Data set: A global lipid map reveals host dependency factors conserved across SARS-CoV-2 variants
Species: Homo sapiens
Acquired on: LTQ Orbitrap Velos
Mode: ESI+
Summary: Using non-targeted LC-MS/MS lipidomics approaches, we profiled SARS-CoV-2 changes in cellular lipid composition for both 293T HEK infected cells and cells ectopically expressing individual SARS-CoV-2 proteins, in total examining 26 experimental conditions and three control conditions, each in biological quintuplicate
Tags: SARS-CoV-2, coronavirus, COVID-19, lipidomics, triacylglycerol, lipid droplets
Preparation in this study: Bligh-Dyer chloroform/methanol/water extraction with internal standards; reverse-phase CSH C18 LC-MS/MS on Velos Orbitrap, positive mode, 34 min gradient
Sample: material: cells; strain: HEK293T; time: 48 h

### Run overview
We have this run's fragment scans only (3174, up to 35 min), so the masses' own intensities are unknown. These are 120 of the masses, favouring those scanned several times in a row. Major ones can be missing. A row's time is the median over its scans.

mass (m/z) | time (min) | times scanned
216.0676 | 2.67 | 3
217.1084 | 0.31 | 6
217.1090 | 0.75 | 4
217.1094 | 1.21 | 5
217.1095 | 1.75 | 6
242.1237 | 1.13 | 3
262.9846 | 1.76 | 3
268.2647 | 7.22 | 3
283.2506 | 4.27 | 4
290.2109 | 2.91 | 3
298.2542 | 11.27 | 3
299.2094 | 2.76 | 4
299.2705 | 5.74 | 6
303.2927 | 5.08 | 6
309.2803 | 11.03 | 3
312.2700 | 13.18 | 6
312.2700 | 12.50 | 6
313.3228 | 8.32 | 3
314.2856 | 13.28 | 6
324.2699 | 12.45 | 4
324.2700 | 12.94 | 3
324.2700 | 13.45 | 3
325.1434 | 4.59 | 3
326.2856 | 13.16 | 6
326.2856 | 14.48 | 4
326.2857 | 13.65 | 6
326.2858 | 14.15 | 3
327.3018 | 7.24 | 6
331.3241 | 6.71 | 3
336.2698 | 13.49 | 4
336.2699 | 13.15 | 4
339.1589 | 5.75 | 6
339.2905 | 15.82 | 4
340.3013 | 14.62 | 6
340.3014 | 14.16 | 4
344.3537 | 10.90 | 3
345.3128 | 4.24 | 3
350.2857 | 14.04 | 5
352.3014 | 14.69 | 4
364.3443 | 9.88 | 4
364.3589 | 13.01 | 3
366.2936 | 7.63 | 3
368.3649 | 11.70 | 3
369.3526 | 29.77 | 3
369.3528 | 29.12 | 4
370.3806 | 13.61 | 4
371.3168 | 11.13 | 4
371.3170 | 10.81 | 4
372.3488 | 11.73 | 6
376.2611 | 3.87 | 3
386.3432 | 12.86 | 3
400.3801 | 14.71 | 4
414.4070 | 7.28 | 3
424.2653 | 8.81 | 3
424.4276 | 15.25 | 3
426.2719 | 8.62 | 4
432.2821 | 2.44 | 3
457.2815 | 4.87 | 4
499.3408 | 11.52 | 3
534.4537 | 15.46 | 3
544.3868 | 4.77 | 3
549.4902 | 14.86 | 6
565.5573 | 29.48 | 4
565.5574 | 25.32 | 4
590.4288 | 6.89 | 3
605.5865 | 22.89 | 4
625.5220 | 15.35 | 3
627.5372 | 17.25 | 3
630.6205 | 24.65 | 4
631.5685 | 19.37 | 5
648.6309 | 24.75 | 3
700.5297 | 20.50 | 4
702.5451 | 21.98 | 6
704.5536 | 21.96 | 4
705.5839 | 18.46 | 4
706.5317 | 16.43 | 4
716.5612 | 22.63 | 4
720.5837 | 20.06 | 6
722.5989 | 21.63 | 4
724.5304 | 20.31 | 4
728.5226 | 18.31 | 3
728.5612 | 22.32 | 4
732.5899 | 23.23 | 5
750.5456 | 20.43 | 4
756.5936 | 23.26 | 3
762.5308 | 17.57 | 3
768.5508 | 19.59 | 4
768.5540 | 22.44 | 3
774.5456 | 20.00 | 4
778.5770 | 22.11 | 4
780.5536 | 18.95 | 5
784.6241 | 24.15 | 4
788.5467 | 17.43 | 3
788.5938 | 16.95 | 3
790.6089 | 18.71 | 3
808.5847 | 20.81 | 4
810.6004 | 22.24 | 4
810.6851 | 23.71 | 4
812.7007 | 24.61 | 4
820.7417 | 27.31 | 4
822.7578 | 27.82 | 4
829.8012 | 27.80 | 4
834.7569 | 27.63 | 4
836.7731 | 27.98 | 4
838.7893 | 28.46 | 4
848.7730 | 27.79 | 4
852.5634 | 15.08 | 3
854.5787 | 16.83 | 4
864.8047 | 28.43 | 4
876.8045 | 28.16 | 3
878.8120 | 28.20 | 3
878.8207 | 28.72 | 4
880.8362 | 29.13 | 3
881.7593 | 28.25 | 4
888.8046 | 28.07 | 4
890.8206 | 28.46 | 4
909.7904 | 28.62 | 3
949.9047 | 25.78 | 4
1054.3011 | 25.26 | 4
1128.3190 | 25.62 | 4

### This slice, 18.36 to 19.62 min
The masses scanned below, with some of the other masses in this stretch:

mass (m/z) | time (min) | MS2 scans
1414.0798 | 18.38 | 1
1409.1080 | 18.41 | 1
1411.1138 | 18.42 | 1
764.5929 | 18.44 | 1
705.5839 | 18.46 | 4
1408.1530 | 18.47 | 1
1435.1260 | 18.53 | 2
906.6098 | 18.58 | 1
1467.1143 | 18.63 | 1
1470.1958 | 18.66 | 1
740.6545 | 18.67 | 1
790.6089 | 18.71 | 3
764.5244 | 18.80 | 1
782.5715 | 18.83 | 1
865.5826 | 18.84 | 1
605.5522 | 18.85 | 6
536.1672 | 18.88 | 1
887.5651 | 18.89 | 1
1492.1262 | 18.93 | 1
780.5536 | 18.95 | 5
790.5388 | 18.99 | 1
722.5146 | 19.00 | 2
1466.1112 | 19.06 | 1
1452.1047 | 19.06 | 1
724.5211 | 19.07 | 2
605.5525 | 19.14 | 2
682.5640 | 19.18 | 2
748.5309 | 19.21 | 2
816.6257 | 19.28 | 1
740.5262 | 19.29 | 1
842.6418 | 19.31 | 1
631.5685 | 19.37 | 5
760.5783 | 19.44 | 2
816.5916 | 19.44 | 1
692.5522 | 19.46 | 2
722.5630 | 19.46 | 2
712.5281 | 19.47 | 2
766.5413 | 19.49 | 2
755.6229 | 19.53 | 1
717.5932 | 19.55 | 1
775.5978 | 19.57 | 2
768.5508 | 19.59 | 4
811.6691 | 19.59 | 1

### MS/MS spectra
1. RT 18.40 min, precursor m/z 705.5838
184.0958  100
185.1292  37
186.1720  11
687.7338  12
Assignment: Best ion formula, uncertain: C47H77O4+. A better scan would help confirm this. Some main peaks are unassigned, so the spectrum may be mixed.

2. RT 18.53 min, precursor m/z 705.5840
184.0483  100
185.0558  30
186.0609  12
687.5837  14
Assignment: Best ion formula, uncertain: C47H77O4+. A better scan would help confirm this. Some main peaks are unassigned, so the spectrum may be mixed.

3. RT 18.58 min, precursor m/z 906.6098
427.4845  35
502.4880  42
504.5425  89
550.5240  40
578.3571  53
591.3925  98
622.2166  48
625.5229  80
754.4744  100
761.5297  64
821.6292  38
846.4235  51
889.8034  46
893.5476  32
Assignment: Best ion formula, uncertain: C47H89NO13P+. Another ion of the same compound would help confirm this.

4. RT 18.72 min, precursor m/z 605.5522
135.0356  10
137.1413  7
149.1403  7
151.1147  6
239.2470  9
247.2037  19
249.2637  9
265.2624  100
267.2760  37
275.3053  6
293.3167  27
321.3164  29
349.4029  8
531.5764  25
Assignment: Best ion formula, uncertain: C39H73O4+. Some main peaks are unassigned, so the spectrum may be mixed.

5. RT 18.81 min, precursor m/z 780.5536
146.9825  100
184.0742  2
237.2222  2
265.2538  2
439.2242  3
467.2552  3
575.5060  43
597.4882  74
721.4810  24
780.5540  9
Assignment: Ion C42H80NNaO8P+, likely [M+Na]+ of C42H80NO8P; structure open.
Peak assignments:
  m/z 146.9825 C2H5NaO4P+
  m/z 575.5060 C37H67O4+
  m/z 721.4810 C39H71NaO8P+ loss of C3H9N
  m/z 780.5540 C42H80NNaO8P+ precursor

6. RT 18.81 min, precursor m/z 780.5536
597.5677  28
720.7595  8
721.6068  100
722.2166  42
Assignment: Best ion formula, uncertain: C42H80NNaO8P+. Some main peaks are unassigned, so the spectrum may be mixed.

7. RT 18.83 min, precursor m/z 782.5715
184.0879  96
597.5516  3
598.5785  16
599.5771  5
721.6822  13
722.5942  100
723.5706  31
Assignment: Best ion formula, uncertain: C44H81NO8P+.

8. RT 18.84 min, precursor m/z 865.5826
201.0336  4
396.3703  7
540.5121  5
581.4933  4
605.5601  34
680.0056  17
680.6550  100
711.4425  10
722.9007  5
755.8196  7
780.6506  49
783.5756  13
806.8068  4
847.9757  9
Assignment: Best ion formula, uncertain: C45H86O13P+. Some main peaks are unassigned, so the spectrum may be mixed.

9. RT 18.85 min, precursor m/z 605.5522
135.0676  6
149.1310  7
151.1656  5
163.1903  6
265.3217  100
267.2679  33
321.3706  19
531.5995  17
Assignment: Best ion formula, uncertain: C39H73O4+. Some main peaks are unassigned, so the spectrum may be mixed.

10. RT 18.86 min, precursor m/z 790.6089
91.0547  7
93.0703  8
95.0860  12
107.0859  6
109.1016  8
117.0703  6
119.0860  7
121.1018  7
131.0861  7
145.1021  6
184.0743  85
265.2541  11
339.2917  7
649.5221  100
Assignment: Low-mass fragments fit 145.1021 C11H13+, 131.0861 C10H11+, 121.1018 C9H13+, 119.0860 C9H11+, 117.0703 C9H9+, 109.1016 C8H13+, 107.0859 C8H11+, 95.0860 C7H11+, 93.0703 C7H9+, 91.0547 C7H7+. No confident formula. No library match.

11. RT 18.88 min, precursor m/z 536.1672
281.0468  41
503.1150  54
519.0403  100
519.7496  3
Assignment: Likely siloxane background ion. A better scan would help confirm this.

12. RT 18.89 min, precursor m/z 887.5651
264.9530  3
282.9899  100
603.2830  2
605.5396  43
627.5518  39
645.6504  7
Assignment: Best ion formula, uncertain: C45H85NaO13P+. A better scan would help confirm this.

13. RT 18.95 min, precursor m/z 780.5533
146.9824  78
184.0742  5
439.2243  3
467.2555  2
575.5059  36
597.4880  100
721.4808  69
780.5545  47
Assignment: Ion C42H80NNaO8P+, likely [M+Na]+ of C42H80NO8P; structure open.
Peak assignments:
  m/z 146.9824 C2H5NaO4P+
  m/z 575.5059 C37H67O4+
  m/z 721.4808 C39H71NaO8P+ loss of C3H9N
  m/z 780.5545 C42H80NNaO8P+ precursor

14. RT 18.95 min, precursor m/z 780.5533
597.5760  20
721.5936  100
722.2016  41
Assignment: The ion is C42H80NNaO8P+. A better scan would help confirm this. Some main peaks are unassigned, so the spectrum may be mixed.

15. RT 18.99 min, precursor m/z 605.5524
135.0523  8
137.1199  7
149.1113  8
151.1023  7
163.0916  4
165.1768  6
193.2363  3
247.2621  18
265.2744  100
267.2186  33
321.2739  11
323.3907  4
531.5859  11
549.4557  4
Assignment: Best ion formula, uncertain: C39H73O4+. A better scan would help confirm this. Some main peaks are unassigned, so the spectrum may be mixed.

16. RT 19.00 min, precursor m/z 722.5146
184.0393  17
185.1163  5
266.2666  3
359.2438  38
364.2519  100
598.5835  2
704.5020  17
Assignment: Best ion formula, uncertain: C41H73NO7P+. A better scan would help confirm this.

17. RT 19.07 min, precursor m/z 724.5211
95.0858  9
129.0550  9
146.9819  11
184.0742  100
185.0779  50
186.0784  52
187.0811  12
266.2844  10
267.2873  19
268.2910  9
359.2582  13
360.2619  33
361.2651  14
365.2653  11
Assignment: Best ion formula, uncertain: C41H73NO7P+. What was isolated is the M+2 isotope of that ion.

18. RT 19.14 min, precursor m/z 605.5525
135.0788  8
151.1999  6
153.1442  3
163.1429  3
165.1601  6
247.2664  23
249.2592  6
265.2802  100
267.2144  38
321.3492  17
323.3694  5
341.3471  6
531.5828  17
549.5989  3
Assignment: Best ion formula, uncertain: C39H73O4+. Some main peaks are unassigned, so the spectrum may be mixed.

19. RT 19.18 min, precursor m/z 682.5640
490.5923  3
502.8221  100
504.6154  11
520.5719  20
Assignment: The ion is C40H76NO7+. A better scan would help confirm this. Some main peaks are unassigned, so the spectrum may be mixed.

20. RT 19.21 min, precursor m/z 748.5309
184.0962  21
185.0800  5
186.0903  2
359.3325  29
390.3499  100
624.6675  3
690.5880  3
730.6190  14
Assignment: The ion is C43H75NO7P+. A better scan would help confirm this.
Peak assignments:
  m/z 359.3325 C25H43O+

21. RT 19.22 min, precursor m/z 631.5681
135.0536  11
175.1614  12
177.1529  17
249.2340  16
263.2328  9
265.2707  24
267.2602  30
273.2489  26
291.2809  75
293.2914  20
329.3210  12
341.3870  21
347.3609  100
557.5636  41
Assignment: Best ion formula, uncertain: C41H75O4+. Some main peaks are unassigned, so the spectrum may be mixed.

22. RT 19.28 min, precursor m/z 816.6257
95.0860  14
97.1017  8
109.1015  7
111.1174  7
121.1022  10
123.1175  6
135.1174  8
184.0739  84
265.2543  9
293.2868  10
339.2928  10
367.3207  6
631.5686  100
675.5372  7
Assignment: Low-mass fragments fit 135.1174 C10H15+, 123.1175 C9H15+, 121.1022 C9H13+, 111.1174 C8H15+, 109.1015 C8H13+, 97.1017 C7H13+, 95.0860 C7H11+. No confident formula. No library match.

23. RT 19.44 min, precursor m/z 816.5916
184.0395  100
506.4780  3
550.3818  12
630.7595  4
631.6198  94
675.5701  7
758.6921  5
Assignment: Best ion formula, uncertain: C48H83NO7P+. A better scan would help confirm this.
Peak assignments:
  m/z 184.0395 C11H6NO2+
  m/z 550.3818 C32H55O5P+•
  m/z 631.6198 C46H79+ loss of C2H4NO7P

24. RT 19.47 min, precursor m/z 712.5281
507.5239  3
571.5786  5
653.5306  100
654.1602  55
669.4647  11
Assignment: The ion is C38H76NNaO7P+. A better scan would help confirm this.

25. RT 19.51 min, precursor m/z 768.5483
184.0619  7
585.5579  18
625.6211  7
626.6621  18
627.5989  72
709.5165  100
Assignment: Best ion formula, uncertain: C43H77NO8P+. What was isolated is the M+2 isotope of that ion.

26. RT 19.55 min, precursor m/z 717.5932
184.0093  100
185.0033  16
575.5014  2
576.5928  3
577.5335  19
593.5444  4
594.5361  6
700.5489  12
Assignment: Best ion formula, uncertain: C40H82N2O6P+. A better scan would help confirm this. Some main peaks are unassigned, so the spectrum may be mixed.

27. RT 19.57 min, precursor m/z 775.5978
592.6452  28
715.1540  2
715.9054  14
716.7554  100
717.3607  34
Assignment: Best ion formula, uncertain: C42H84N2O8P+. Some main peaks are unassigned, so the spectrum may be mixed.

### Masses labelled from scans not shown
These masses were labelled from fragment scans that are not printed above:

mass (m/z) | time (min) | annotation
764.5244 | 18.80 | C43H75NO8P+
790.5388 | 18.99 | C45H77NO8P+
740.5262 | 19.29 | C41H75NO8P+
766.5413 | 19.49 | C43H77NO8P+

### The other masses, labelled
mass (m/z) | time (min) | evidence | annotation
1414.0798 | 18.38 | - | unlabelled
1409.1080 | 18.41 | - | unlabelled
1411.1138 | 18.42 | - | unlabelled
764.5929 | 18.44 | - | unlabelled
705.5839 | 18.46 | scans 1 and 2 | tentatively C47H77O4+ (the spectrum may be mixed)
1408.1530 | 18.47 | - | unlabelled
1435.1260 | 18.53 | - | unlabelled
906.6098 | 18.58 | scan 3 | tentatively C47H89NO13P+
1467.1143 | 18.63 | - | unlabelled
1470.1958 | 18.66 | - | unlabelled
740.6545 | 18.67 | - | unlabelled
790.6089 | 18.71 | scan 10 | unlabelled
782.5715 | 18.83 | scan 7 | tentatively C44H81NO8P+
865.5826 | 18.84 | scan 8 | tentatively C45H86O13P+ (the spectrum may be mixed)
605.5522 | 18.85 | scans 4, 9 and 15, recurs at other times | tentatively C39H73O4+ (the spectrum may be mixed) (perhaps background, or a peak's tail)
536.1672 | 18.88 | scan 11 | probably a siloxane background ion
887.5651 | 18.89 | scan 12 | tentatively C45H85NaO13P+
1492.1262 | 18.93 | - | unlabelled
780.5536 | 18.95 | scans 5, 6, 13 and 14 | probably C42H80NO8P [M+Na]+
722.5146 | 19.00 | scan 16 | tentatively C41H73NO7P+
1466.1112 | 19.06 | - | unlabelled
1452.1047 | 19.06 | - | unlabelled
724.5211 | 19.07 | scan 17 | perhaps an isotope peak of C41H73NO7P+
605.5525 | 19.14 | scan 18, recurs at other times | tentatively C39H73O4+ (the spectrum may be mixed) (perhaps background, or a peak's tail)
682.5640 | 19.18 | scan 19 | probably C40H76NO7+ (the spectrum may be mixed)
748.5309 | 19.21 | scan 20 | probably C43H75NO7P+
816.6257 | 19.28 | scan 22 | unlabelled
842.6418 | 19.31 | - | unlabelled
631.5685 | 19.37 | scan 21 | tentatively C41H75O4+ (the spectrum may be mixed)
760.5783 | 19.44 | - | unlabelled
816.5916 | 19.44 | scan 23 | tentatively C48H83NO7P+
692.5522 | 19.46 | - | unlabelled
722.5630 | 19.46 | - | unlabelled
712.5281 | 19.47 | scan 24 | probably C38H76NNaO7P+
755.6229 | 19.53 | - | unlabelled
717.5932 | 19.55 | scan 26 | tentatively C40H82N2O6P+ (the spectrum may be mixed)
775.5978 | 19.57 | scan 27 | tentatively C42H84N2O8P+ (the spectrum may be mixed)
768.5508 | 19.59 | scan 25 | perhaps an isotope peak of C43H77NO8P+
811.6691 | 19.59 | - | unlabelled